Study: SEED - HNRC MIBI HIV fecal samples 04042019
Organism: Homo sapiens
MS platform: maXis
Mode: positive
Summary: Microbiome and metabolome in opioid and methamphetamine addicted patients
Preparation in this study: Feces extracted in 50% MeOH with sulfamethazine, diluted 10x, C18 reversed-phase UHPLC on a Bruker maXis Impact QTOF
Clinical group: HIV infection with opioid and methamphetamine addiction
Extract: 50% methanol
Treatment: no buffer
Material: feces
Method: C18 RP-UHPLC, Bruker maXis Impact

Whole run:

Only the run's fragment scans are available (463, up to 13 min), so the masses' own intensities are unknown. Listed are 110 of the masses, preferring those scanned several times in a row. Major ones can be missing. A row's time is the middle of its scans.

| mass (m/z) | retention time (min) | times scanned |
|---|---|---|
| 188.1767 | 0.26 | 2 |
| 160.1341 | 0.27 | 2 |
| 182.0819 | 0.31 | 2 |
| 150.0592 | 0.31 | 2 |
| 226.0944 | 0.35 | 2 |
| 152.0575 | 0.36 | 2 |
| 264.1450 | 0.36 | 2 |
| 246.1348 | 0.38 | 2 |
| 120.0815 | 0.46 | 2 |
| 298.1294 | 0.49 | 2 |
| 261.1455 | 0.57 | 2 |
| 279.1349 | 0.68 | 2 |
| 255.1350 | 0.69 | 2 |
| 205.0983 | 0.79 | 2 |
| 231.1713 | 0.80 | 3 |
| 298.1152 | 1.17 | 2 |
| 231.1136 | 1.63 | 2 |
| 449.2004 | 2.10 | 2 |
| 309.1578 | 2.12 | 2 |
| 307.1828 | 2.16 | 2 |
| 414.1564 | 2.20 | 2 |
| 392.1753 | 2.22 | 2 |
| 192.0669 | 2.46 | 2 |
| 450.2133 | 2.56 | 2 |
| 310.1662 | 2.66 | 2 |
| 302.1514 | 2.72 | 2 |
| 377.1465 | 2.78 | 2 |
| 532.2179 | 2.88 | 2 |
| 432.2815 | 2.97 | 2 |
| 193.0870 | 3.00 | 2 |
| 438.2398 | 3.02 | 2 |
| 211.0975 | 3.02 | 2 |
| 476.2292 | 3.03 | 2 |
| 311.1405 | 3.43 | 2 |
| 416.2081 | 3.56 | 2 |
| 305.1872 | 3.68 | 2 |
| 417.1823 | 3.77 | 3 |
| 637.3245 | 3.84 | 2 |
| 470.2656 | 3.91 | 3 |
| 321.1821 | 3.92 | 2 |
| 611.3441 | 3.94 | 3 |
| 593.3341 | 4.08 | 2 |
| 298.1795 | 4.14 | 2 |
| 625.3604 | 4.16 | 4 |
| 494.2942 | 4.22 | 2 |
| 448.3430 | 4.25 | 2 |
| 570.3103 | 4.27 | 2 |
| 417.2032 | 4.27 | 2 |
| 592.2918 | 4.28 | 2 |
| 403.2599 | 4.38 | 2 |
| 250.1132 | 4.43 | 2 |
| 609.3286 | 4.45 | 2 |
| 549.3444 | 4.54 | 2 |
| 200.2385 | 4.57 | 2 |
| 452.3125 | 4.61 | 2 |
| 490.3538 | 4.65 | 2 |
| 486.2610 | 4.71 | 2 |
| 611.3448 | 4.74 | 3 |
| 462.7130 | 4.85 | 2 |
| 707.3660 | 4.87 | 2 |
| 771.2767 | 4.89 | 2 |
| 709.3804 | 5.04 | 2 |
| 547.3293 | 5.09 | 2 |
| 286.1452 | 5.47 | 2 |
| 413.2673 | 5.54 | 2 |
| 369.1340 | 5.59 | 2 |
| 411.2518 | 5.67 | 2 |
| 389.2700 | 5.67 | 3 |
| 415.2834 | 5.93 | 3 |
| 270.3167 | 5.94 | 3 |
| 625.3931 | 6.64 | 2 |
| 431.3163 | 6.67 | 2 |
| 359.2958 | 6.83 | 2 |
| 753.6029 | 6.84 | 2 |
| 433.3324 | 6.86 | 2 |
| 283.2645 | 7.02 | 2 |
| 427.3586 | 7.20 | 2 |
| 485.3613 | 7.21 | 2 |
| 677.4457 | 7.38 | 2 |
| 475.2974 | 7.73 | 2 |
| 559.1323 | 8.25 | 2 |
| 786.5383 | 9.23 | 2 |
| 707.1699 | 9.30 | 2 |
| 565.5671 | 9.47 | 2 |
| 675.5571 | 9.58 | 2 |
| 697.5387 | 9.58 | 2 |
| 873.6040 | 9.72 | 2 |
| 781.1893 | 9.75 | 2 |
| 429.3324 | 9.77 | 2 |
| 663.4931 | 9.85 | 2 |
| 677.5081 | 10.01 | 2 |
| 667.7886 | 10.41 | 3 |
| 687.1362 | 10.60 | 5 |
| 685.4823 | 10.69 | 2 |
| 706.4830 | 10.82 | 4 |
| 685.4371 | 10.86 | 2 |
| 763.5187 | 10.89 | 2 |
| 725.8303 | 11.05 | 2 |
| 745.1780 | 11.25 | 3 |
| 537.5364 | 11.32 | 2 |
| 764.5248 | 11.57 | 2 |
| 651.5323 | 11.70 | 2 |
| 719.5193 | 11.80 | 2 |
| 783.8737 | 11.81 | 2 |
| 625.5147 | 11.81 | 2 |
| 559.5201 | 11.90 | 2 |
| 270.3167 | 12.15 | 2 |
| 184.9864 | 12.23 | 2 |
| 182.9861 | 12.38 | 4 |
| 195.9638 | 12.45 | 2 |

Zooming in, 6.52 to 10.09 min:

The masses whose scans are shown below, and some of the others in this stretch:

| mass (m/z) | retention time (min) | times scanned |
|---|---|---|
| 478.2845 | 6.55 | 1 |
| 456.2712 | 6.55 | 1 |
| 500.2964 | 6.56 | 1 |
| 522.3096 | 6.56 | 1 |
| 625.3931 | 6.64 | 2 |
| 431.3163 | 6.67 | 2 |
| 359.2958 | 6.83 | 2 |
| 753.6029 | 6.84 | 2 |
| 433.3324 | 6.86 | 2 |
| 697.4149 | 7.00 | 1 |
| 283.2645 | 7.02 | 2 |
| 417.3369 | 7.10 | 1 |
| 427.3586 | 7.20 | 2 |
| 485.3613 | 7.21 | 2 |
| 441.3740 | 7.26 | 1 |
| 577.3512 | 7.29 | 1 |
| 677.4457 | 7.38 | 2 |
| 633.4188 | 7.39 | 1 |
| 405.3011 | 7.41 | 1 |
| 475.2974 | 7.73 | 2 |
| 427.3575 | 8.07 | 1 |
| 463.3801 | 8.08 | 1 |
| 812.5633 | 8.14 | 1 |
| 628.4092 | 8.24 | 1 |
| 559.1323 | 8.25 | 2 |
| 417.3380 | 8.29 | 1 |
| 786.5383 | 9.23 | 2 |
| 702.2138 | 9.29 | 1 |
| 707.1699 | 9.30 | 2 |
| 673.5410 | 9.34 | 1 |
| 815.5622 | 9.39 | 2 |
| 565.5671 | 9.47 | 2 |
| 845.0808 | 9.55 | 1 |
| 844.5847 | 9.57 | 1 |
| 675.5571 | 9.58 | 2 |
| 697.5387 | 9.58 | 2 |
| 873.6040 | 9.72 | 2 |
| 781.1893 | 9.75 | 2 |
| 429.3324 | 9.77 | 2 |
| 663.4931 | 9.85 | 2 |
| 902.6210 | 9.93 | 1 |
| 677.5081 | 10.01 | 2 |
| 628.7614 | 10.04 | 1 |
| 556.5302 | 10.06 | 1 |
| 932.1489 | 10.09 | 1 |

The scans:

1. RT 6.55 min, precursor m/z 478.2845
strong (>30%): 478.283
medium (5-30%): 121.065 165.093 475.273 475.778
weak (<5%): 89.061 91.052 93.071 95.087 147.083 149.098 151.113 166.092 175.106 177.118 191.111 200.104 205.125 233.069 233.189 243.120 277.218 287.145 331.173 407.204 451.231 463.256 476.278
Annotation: By mass alone: 151.113 C10H15O+, 149.098 C10H13O+, 93.071 C7H9+, 89.061 C4H9O2+.

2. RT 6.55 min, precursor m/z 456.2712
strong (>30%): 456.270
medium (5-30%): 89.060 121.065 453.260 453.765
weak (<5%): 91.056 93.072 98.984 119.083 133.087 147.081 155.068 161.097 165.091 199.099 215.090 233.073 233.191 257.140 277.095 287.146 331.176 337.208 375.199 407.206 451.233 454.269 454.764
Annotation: By mass alone: 133.087 C6H13O3+, 121.065 C8H9O+, 89.060 C4H9O2+.

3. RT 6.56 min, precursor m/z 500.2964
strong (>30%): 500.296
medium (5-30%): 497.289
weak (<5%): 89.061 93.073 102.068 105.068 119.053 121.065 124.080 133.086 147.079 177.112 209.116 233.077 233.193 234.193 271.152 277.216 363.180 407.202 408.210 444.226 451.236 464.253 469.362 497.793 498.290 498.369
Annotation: By mass alone: 121.065 C8H9O+, 89.061 C4H9O2+.

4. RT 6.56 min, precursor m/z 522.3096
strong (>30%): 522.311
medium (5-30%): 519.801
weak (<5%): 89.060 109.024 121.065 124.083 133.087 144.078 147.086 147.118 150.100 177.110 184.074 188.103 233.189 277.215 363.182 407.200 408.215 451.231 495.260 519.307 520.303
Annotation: By mass alone: 147.118 C11H15+, 133.087 C6H13O3+, 89.060 C4H9O2+.

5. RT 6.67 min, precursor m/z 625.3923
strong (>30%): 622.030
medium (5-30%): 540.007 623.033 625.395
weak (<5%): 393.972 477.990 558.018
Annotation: Ion formula probably C32H58NaO10+. Another ion of the same compound would help confirm this. Some main peaks are unassigned, so the spectrum may be mixed.

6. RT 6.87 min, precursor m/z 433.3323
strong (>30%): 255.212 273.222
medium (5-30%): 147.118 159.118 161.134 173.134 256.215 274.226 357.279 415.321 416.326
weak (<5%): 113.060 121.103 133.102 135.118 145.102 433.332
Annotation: [M+H]+ of C27H44O4; a weak lead is Barbourgenin, CC1C2C(CC3C4CCC5CC(O)CCC5(C)C4CCC32C)OC12CCC(CO)CO2 or something close to it. Confidence 0.50.
Annotated peaks: 133.102 C10H13+; 135.118 C10H15+; 147.118 C11H15+; 159.118 C12H15+; 161.134 C12H17+; 173.134 C13H17+; 255.212 C19H27+; 273.222 C19H29O+; 357.279 C24H37O2+ loss of C3H8O2; 415.321 C27H43O3+ loss of H2O; 433.332 precursor

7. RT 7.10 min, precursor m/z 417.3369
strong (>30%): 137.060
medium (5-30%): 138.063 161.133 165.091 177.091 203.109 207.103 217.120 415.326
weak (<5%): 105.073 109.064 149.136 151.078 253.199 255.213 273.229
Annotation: Ion formula probably C27H45O3+. A better scan would help confirm this. Confidence 0.89.
Annotated peaks: 137.060 C8H9O2+; 161.133 C12H17+; 165.091 C10H13O2+; 207.103 C12H15O3+; 255.213 C19H27+

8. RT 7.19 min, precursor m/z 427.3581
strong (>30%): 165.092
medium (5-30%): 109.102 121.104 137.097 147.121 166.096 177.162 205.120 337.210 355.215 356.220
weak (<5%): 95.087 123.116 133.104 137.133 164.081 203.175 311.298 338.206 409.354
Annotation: Ion formula probably C29H47O2+. Confidence 0.59.
Annotated peaks: 109.102 C8H13+; 137.097 C9H13O+; 137.133 C10H17+; 165.092 C10H13O2+
Chance of each structure for C29H46O2 [M+H]+: 0.44 CC(C)=CCCC(C)=CCCC(C)CCCC1(C)CCc2c(C)c(O)c(C)c(C)c2O1; 0.04 CC(C)=CCCC(C)=CCCC(C)=CCCC(C)CCc1c(C)c(O)c(C)c(C)c1O; 0.52 other

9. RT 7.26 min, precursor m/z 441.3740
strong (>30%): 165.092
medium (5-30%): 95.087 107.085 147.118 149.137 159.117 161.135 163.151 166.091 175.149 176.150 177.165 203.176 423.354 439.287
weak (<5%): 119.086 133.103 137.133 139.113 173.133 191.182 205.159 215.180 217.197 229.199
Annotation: C30H49O2+; most likely C30H48O2 as [M+H]+. No structure assigned. Confidence 0.70.
Annotated peaks: 119.086 C9H11+; 137.133 C10H17+; 139.113 C9H15O+; 147.118 C11H15+; 165.092 C10H13O2+; 175.149 C13H19+; 177.165 C13H21+; 205.159 C14H21O+; 215.180 C16H23+

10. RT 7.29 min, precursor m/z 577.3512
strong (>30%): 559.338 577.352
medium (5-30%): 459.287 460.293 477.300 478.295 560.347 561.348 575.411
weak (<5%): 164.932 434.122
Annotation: Ion formula probably C31H49N2O8+. Confidence 0.50.
Annotated peaks: 459.287 C26H39N2O5+; 477.300 C26H41N2O6+; 559.338 C31H47N2O7+ loss of H2O; 560.347 C31H48N2O7+•; 577.352 precursor

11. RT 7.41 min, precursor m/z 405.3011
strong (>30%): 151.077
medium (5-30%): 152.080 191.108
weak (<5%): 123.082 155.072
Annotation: Composition C25H41O4+; not identified further. Confidence 1.00.
Annotated peaks: 123.082 C8H11O+; 151.077 C9H11O2+; 191.108 C12H15O2+

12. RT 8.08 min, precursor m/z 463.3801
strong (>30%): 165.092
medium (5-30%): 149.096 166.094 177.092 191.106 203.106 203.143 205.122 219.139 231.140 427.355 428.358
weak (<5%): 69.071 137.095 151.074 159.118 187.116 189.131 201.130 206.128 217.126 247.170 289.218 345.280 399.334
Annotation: C29H51O4+; most likely C29H50O4 as [M+H]+. No structure assigned. Confidence 0.90. Class: Prenol lipids. A better scan would help confirm this.
Annotated peaks: 69.071 C5H9+; 149.096 C10H13O+; 165.092 C10H13O2+; 177.092 C11H13O2+; 203.143 C14H19O+; 219.139 C14H19O2+; 231.140 C15H19O2+
Chance of each structure for C29H50O4 [M+H]+: 0.22 Cc1c(C)c2c(c(C)c1O)CCC(C)(CCCC(C)CCCC(C)(O)CCCC(C)(C)O)O2; 0.08 Cc1c(C)c2c(c(C)c1O)CCC(C)(CCCC(C)CC(O)CC(C)CCCC(C)(C)O)O2; 0.70 other

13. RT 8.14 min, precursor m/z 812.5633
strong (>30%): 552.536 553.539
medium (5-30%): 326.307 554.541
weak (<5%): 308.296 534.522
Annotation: C41H83NO12P+; most likely C41H82NO12P as [M+H]+. No structure assigned. Confidence 0.85.
Annotated peaks: 326.307 C20H40NO2+; 552.536 C35H70NO3+

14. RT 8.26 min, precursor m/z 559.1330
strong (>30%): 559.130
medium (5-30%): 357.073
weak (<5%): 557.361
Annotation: Reads as siloxane background ion. A better scan would help confirm this. Confidence 0.93.

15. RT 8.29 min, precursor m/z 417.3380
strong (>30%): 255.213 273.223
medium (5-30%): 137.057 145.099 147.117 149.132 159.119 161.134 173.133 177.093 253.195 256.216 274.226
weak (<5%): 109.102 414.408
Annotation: [M+H]+ of C27H44O3. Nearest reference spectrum Tigogenin, C12CCC3(C)C(CC4OC5(CCC(C)CO5)C(C)C43)C1CCC1CC(O)CCC12C; the fit is partial, so an isomer is as likely.
Annotated peaks: 109.102 C8H13+; 147.117 C11H15+; 161.134 C12H17+; 173.133 C13H17+; 255.213 C19H27+; 273.223 C19H29O+

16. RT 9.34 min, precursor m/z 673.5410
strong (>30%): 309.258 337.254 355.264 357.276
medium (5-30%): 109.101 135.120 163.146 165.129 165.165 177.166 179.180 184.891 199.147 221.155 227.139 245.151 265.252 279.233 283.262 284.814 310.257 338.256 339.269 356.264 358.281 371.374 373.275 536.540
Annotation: Likely CCCCCCCCC=CCCCCCCCC(=O)OC1CCC2(C)C(C1)CC(O)C1C2CC(O)C2(C)C(C(C)CCC(=O)O)CCC12 or a close isomer (C42H72O6, [M+H]+). Confidence 0.74. Class: Steroids and steroid derivatives. A better scan would help confirm this.
Annotated peaks: 109.101 C8H13+; 165.129 C11H17O+; 165.165 C12H21+; 177.166 C13H21+; 179.180 C13H23+; 221.155 C14H21O2+; 279.233 C18H31O2+; 309.258 C23H33+; 337.254 C24H33O+; 339.269 C24H35O+; 355.264 C24H35O2+; 373.275 C24H37O3+

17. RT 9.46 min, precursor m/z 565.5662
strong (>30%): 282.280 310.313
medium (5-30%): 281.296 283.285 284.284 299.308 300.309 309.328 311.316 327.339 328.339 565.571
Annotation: Likely N-[2-(hexadecanoylamino)ethyl]octadecanamide, CCCCCCCCCCCCCCCCCC(=O)NCCNC(=O)CCCCCCCCCCCCCCC or a close isomer (C36H72N2O2, [M+H]+). Confidence 0.73.
Annotated peaks: 281.296 C18H37N2+; 282.280 C18H36NO+; 299.308 C18H39N2O+; 309.328 C20H41N2+; 310.313 C20H40NO+; 327.339 C20H43N2O+; 565.571 precursor

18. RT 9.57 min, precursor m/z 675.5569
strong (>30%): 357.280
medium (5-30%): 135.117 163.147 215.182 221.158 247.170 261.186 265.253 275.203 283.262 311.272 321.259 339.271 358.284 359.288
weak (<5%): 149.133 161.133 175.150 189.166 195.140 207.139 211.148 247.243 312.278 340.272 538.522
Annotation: C42H75O6+; most likely C42H74O6 as [M+H]+. No structure assigned. Confidence 0.87.
Annotated peaks: 135.117 C10H15+; 149.133 C11H17+; 211.148 C16H19+; 247.170 C16H23O2+; 247.243 C18H31+; 261.186 C17H25O2+; 265.253 C18H33O+; 275.203 C18H27O2+; 321.259 C24H33+; 339.271 C24H35O+; 357.280 C24H37O2+
Chance of each structure for C42H74O6 [M+H]+: 0.08 CCCCCCC(O)CCCCCCCCCCC(=O)OC1CCC2(C)C(CCC3C2CC(O)C2(C)C(C(C)CCC(=O)O)CCC32)C1 (in silico); 0.06 CCCCCCC(O)CCCCCCCCCCC(=O)OC1CCC2(C)C(C1)CC(O)C1C2CCC2(C)C(C(C)CCC(=O)O)CCC12 (in silico); 0.86 other

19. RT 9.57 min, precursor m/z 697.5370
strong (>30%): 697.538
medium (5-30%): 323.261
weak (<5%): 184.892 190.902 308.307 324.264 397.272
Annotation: Comes out with scan 18, and together they fit one molecule, C42H74O6, as [M+H]+ there and [M+Na]+ here. So this ion is probably C42H74NaO6+.
Annotated peaks: 323.261 C20H35O3+; 397.272 C24H38NaO3+; 697.538 precursor
Chance of each structure for C42H74O6 [M+Na]+: 0.08 CCCCCCC(O)CCCCCCCCCCC(=O)OC1CCC2(C)C(C1)CC(O)C1C2CCC2(C)C(C(C)CCC(=O)O)CCC12 (in silico); 0.06 CCCCCCC(O)CCCCCCCCCCC(=O)OC1CCC2(C)C(CCC3C2CC(O)C2(C)C(C(C)CCC(=O)O)CCC32)C1 (in silico); 0.86 other

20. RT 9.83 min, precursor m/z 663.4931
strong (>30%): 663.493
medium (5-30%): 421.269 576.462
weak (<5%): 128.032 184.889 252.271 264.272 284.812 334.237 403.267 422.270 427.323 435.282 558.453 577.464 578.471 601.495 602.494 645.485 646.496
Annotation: [M+Na]+ of C36H68N2O7; a weak lead is Topostin D (D640), CCCCCCCCCCCCCC(CC(=O)NCC(=O)NC(CO)C(=O)O)OC(=O)CCCCCCCCCCCC(C)C or something close to it. Confidence 0.52. Class: Carboxylic acids and derivatives.
Annotated peaks: 128.032 C3H7NNaO3+; 252.271 C17H34N+; 334.237 C18H33NNaO3+; 403.267 C19H40NaO7+; 421.269 C21H38N2NaO5+; 576.462 C33H63NNaO5+ loss of C3H5NO2; 601.495 C35H66N2NaO4+ loss of CH2O3; 645.485 C36H66N2NaO6+ loss of H2O; 663.493 precursor

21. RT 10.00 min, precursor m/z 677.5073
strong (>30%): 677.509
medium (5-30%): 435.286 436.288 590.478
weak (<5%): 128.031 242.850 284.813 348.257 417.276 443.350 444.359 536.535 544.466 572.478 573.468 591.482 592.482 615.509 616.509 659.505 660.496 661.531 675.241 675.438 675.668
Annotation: [M+Na]+ of C37H70N2O7; a weak lead is CC(C)CCCCCCCCCCCC(=O)OC(CCCCCCCCCCCC(C)C)CC(=O)NCC(=O)NC(CO)C(=O)O or something close to it. A better scan would help confirm this. Confidence 0.58.
Annotated peaks: 348.257 C21H34NO3+; 417.276 C22H38N2NaO4+; 435.286 C22H40N2NaO5+; 573.468 C35H61N2O4+; 590.478 C34H65NNaO5+ loss of C3H5NO2; 615.509 C36H68N2NaO4+ loss of CH2O3; 677.509 precursor

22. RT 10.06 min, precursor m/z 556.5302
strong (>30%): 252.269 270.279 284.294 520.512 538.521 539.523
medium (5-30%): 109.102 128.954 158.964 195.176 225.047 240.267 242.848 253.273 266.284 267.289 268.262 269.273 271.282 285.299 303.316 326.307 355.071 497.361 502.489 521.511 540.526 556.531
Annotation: Composition C34H70NO4+; not identified further. A better scan would help confirm this.

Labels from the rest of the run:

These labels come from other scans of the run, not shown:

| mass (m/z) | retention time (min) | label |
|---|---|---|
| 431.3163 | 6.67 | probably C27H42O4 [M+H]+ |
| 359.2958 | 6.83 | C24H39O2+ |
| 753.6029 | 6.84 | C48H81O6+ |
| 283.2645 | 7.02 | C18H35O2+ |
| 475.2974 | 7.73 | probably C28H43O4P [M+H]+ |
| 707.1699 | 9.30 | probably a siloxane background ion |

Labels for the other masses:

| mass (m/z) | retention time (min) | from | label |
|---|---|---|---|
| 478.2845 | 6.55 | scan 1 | unlabelled |
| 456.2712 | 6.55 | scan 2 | unlabelled |
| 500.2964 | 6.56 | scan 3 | unlabelled |
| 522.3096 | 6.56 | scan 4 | unlabelled |
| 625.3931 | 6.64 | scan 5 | tentatively C32H58NaO10+ (the spectrum may be mixed) |
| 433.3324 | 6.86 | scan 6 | tentatively Barbourgenin or an isomer, C27H44O4 [M+H]+ |
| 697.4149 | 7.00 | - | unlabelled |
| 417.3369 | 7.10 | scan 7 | tentatively C27H45O3+ |
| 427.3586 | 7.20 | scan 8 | tentatively C29H47O2+ |
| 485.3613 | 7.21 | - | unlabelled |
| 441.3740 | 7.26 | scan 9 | probably C30H48O2 [M+H]+ |
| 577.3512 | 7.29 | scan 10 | tentatively C31H49N2O8+ |
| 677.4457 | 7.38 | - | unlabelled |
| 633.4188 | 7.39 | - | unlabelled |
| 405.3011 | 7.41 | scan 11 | C25H41O4+ |
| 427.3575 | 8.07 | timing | probably [M+H-2H2O]+ of the molecule that gives 463.3801 (C29H50O4) |
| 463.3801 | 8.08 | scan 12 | probably C29H50O4 [M+H]+ |
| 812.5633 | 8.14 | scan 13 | probably C41H82NO12P [M+H]+ |
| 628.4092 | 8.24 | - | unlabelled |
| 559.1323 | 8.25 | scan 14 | probably a siloxane background ion |
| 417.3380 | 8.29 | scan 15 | tentatively Tigogenin or an isomer, C27H44O3 [M+H]+ |
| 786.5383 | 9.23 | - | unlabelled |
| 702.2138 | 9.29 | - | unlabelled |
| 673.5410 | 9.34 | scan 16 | likely CCCCCCCCC=CCCCCCCCC(=O)OC1CCC2(C)C(C1)CC(O)C1C2CC(O)C2(C)C(C(C)CCC(=O)O)CCC12 or an isomer, C42H72O6 [M+H]+ |
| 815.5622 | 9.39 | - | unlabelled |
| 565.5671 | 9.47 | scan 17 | likely N-[2-(hexadecanoylamino)ethyl]octadecanamide or an isomer, C36H72N2O2 [M+H]+, usually a lab contaminant |
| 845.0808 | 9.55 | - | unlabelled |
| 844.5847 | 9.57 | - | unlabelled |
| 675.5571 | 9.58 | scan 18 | probably C42H74O6 [M+H]+ |
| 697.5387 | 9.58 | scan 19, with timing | probably [M+Na]+ of the molecule that gives 675.5571 (C42H74O6) |
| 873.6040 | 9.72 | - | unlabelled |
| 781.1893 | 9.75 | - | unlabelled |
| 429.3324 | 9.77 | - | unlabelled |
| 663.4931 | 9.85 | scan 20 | tentatively Topostin D (D640) or an isomer, C36H68N2O7 [M+Na]+ |
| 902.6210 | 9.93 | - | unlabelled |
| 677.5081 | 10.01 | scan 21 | tentatively CC(C)CCCCCCCCCCCC(=O)OC(CCCCCCCCCCCC(C)C)CC(=O)NCC(=O)NC(CO)C(=O)O or an isomer, C37H70N2O7 [M+Na]+ |
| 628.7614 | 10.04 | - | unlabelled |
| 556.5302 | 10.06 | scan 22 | probably C34H70NO4+ |
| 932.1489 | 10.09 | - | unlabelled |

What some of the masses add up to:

- At 8.08 min, 2 masses probably come from one molecule, C29H50O4: 463.3801 [M+H]+ and 427.3575 [M+H-2H2O]+.
- At 9.58 min, 2 masses probably come from one molecule, C42H74O6: 675.5571 [M+H]+ and 697.5387 [M+Na]+.